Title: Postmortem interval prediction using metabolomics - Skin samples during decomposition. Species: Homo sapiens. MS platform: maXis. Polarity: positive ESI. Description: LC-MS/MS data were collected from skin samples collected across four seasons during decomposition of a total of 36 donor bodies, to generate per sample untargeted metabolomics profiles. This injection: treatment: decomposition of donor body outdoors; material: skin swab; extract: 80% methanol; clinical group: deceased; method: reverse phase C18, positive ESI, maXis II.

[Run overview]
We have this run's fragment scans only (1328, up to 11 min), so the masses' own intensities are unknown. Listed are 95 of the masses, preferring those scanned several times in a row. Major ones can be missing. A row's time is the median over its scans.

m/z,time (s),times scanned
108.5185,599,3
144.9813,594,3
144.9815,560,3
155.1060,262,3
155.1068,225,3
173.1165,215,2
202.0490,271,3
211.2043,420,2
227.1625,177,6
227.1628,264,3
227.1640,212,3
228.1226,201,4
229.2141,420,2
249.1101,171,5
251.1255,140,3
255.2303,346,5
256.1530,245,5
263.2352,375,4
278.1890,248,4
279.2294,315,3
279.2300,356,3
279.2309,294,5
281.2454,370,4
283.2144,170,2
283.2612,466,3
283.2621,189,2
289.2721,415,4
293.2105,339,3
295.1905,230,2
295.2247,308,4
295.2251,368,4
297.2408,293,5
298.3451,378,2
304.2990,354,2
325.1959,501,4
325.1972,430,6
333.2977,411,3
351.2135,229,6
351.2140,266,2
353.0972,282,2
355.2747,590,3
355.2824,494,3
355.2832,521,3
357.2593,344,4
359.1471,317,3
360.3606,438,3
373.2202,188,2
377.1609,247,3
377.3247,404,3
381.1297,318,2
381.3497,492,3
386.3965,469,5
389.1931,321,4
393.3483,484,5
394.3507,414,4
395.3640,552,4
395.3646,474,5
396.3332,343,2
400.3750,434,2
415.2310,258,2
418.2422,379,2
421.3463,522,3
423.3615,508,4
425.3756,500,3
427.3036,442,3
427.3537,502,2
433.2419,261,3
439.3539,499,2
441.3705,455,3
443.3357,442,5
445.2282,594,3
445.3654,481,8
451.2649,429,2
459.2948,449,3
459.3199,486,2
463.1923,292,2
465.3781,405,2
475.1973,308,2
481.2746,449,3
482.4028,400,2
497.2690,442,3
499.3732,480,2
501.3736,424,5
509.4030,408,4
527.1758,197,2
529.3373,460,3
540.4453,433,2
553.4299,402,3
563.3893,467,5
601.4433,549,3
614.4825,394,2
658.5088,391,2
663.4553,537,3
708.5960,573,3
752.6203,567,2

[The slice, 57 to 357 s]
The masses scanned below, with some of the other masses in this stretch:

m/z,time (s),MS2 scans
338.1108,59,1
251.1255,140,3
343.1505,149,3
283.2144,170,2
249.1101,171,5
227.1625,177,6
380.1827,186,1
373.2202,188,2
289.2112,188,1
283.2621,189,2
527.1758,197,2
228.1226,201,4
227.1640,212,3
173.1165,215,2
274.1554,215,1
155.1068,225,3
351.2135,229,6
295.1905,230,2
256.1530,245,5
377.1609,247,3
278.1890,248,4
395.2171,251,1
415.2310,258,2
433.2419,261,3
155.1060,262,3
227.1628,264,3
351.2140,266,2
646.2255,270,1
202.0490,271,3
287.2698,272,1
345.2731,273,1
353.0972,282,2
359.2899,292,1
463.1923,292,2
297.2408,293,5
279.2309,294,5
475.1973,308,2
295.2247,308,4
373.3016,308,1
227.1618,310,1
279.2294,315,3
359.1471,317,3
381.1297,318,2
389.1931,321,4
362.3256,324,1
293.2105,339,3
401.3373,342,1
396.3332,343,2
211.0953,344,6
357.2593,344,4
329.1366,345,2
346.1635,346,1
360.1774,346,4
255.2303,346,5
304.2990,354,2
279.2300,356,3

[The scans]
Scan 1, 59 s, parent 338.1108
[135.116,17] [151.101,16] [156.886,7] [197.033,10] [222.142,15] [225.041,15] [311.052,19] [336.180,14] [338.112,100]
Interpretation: Ion formula probably C18H18NaO5+. The selected precursor is its M+1 isotope peak.

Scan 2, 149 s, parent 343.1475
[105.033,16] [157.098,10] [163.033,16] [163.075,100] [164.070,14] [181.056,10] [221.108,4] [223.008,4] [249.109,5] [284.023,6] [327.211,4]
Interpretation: Formula candidates: C19H23N2O2S+, score 0.20.

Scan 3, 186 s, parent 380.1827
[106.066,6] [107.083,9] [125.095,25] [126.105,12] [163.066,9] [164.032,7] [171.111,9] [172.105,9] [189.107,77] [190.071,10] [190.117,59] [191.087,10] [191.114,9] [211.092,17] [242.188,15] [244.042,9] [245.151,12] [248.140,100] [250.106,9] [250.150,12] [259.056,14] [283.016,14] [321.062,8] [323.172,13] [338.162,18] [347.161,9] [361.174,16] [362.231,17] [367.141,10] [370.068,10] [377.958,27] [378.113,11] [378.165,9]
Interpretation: Ion formula probably C18H26N3O6+. This scan alone may not settle the call.

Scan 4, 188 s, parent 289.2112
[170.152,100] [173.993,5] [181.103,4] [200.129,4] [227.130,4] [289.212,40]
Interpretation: Formula candidates: C14H29N2O4+, score 0.64. If right, neutral C14H28N2O4, [M+H]+. Assuming C14H29N2O4+: peaks explained: 200.129 C10H18NO3+, 170.152 C10H20NO+.

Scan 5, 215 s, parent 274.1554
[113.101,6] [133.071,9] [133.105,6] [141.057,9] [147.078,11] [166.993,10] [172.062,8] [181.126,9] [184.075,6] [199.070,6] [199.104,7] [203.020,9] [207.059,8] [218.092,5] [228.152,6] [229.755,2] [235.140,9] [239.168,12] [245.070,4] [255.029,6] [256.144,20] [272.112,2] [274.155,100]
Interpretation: Losses from the precursor: H2O to 256.144, CH2O2 to 228.152, C4H8 to 218.092.

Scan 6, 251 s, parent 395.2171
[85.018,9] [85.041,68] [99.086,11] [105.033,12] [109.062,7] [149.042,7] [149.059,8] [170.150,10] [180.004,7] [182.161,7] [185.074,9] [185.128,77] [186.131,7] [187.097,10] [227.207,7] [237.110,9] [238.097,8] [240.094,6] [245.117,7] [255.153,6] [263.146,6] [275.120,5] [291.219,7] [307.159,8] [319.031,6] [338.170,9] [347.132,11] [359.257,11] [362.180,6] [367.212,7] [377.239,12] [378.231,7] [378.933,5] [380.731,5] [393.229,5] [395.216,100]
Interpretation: Formula candidates: C20H31N2O6+, score 0.13. Low-mass fragments fit 85.041 C3H5N2O+.

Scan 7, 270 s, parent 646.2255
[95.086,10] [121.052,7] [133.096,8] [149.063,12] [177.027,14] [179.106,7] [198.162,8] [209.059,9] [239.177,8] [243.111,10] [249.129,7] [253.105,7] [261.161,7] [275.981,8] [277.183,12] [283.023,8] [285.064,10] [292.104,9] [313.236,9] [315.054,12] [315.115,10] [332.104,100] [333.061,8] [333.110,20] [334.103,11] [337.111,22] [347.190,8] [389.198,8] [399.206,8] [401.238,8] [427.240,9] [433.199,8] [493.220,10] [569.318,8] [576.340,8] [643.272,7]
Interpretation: Formula candidates: C35H36NO11+, score 0.18. Low-mass fragments fit 133.096 C5H13N2O2+.

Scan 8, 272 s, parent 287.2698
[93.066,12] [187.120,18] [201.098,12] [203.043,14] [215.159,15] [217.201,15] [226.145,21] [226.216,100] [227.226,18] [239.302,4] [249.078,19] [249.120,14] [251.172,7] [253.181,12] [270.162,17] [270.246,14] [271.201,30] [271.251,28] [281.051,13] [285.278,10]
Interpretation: The ion is C16H35N2O2+. This scan alone may not settle the call.

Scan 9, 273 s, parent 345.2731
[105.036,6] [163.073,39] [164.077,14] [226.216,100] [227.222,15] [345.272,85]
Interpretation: [M+H]+ of C18H36N2O4; probably CCCCCCCCCCCC(=O)NCCN(CCO)CC(=O)O or a near isomer.
Peak assignments: m/z 163.073 C5H11N2O4+ (loss of C13H26); m/z 226.216 C14H28NO+ (loss of C4H9NO3); m/z 345.272 C18H37N2O4+ (precursor)

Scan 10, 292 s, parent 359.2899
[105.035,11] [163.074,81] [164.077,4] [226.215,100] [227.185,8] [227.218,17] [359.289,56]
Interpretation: Ion formula probably C19H39N2O4+.
Structure candidates for C19H38N2O4 [M+H]+, most likely first: CCCCCCCCCCCC(=O)NCCN(CCO)CCC(=O)O, p=0.38; other, p=0.62
Peak assignments: m/z 105.035 C7H5O+; m/z 163.074 C10H11O2+; m/z 226.215 C14H28NO+ (loss of C5H11NO3); m/z 359.289 C19H39N2O4+ (precursor)

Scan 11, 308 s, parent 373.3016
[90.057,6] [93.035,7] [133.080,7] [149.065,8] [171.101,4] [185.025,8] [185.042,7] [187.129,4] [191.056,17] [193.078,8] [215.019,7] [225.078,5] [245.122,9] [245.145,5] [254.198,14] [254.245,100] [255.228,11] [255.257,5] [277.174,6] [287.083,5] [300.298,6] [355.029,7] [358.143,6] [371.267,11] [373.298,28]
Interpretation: The ion is C20H41N2O4+. This scan alone may not settle the call.

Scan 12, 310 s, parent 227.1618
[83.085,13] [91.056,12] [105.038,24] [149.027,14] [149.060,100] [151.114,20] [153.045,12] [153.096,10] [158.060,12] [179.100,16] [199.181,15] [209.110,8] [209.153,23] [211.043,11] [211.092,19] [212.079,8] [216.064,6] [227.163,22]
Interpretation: Losses from the precursor: H2O to 209.153. Low-mass fragments fit 83.085 C6H11+.

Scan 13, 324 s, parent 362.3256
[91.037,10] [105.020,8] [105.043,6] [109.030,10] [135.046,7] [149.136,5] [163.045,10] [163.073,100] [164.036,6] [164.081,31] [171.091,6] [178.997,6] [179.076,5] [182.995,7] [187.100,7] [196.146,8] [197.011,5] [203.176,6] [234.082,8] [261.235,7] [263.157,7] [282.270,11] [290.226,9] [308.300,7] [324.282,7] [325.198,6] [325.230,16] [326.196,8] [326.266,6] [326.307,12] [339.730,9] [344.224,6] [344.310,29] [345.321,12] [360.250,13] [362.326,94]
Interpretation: Ion formula probably C20H44NO4+. This ion alone may not settle the call. Much of the strong signal is not assigned to this ion.

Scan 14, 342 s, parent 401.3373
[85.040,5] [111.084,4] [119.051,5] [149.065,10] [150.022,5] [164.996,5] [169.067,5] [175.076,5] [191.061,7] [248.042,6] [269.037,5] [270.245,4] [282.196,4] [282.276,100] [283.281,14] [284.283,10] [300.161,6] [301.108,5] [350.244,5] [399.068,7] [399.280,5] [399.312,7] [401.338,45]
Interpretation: Ion formula probably C22H45N2O4+.
Structure candidates for C22H44N2O4 [M+H]+, most likely first: CCCCCCCCCCCCCCCC(=O)NCCN(CCO)CC(=O)O, p=0.38; other, p=0.62
Peak assignments: m/z 85.040 C3H5N2O+; m/z 119.051 C8H7O+; m/z 175.076 C11H11O2+; m/z 270.245 C16H32NO2+ (loss of C6H13NO2); m/z 282.276 C18H36NO+ (loss of C4H9NO3); m/z 401.338 C22H45N2O4+ (precursor)

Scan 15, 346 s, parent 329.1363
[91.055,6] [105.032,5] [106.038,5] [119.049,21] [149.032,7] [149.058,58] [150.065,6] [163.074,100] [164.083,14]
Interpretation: Tentatively 2-(2-benzoyloxyethoxy)ethyl 4-methylbenzoate, Cc1ccc(C(=O)OCCOCCOC(=O)c2ccccc2)cc1 (C19H20O5, [M+H]+).
Structure candidates for C19H20O5 [M+H]+, most likely first: 2-(2-benzoyloxyethoxy)ethyl 4-methylbenzoate, Cc1ccc(C(=O)OCCOCCOC(=O)c2ccccc2)cc1, p=0.61; other, p=0.39
Peak assignments: m/z 91.055 C7H7+; m/z 105.032 C7H5O+; m/z 119.049 C8H7O+; m/z 149.058 C9H9O2+ (loss of C10H12O3); m/z 163.074 C10H11O2+ (loss of C9H10O3)

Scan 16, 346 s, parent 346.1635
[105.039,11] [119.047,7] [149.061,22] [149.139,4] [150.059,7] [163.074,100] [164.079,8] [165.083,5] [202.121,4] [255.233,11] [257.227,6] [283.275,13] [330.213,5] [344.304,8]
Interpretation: Comes out with scan 15, and the two masses fit one molecule, C19H20O5, as [M+H]+ there and [M+NH4]+ here. That would make the ion C19H24NO5+.
Peak assignments: m/z 149.061 C9H9O2+ (loss of C10H15NO3); m/z 163.074 C10H11O2+ (loss of C9H13NO3)

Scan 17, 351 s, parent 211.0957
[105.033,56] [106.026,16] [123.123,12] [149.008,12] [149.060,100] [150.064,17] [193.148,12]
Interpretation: Likely 2-(2-Hydroxyethoxy)ethyl benzoate, O=C(OCCOCCO)c1ccccc1 (C11H14O4, [M+H]+).
Structure candidates for C11H14O4 [M+H]+, most likely first: 2-(2-Hydroxyethoxy)ethyl benzoate, O=C(OCCOCCO)c1ccccc1, p=0.74; other, p=0.26
Peak assignments: m/z 105.033 C7H5O+ benzoyl; m/z 149.060 C9H9O2+ (piece *CCOC(=O)c1ccccc1)

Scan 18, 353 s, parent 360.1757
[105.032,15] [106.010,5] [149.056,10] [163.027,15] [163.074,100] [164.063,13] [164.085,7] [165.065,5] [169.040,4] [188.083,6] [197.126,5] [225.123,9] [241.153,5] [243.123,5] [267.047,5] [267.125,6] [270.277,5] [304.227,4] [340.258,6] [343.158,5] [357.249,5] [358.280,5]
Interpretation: The ion is C20H26NO5+. This scan alone may not settle the call. Much of the strong signal is not assigned to this ion.

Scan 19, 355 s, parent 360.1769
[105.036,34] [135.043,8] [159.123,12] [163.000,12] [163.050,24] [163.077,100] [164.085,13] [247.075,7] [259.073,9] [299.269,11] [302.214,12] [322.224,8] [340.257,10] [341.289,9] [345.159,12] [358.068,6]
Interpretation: The ion is C20H26NO5+. This scan alone may not settle the call. Much of the strong signal is not assigned to this ion.

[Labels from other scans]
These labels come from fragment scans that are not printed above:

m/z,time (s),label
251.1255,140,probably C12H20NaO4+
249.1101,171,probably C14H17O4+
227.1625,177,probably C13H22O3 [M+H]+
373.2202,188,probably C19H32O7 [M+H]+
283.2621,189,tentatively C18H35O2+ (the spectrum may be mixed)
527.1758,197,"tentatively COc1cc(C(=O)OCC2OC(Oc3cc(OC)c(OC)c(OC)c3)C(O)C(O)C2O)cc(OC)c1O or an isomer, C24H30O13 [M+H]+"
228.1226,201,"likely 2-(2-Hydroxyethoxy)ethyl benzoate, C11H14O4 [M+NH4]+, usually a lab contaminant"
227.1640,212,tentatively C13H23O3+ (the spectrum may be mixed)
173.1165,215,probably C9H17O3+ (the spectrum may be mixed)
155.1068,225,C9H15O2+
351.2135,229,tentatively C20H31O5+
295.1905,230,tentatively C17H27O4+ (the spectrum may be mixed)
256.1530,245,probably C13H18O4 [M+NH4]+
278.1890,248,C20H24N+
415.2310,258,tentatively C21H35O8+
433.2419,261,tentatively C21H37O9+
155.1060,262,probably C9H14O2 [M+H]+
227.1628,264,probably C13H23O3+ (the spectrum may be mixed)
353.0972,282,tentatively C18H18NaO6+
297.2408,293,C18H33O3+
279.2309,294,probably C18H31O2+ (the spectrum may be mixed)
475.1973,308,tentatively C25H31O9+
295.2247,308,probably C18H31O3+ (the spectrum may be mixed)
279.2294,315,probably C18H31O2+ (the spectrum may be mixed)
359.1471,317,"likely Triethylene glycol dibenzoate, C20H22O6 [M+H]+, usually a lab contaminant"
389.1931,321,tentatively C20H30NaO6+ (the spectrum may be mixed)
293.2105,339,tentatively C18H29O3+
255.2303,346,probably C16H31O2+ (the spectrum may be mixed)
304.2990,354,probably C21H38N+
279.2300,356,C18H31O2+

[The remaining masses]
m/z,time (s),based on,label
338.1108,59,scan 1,perhaps an isotope peak of C18H18NaO5+
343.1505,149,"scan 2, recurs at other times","unknown (perhaps background, or a peak's tail)"
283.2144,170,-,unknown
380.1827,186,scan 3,tentatively C18H26N3O6+
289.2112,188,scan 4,unknown
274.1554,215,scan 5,unknown
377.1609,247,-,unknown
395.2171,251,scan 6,unknown
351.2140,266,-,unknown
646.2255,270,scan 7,unknown
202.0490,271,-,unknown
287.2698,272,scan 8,probably C16H35N2O2+
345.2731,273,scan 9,"likely CCCCCCCCCCCC(=O)NCCN(CCO)CC(=O)O or an isomer, C18H36N2O4 [M+H]+, usually a lab contaminant"
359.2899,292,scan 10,tentatively C19H39N2O4+
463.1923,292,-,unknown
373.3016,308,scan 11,probably C20H41N2O4+
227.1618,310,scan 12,unknown
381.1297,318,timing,"probably [M+Na]+ of the molecule that gives 359.1471 (likely Triethylene glycol dibenzoate), usually a lab contaminant"
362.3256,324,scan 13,tentatively C20H44NO4+ (the spectrum may be mixed)
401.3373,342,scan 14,tentatively C22H45N2O4+
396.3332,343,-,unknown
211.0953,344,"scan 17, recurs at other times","likely 2-(2-Hydroxyethoxy)ethyl benzoate, C11H14O4 [M+H]+, usually a lab contaminant (perhaps background, or a peak's tail)"
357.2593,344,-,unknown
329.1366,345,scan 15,"tentatively 2-(2-benzoyloxyethoxy)ethyl 4-methylbenzoate, C19H20O5 [M+H]+, usually a lab contaminant"
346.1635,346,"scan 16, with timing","probably [M+NH4]+ of the molecule that gives 329.1366 (tentatively 2-(2-benzoyloxyethoxy)ethyl 4-methylbenzoate), usually a lab contaminant"
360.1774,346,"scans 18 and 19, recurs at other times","probably C20H26NO5+ (the spectrum may be mixed) (perhaps background, or a peak's tail)"

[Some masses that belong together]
- At 317 s, 2 masses probably come from one molecule, likely Triethylene glycol dibenzoate (C20H22O6), usually a lab contaminant: 359.1471 [M+H]+ and 381.1297 [M+Na]+.
- At 345 s, 2 masses probably come from one molecule, tentatively 2-(2-benzoyloxyethoxy)ethyl 4-methylbenzoate (C19H20O5), usually a lab contaminant: 329.1366 [M+H]+ and 346.1635 [M+NH4]+.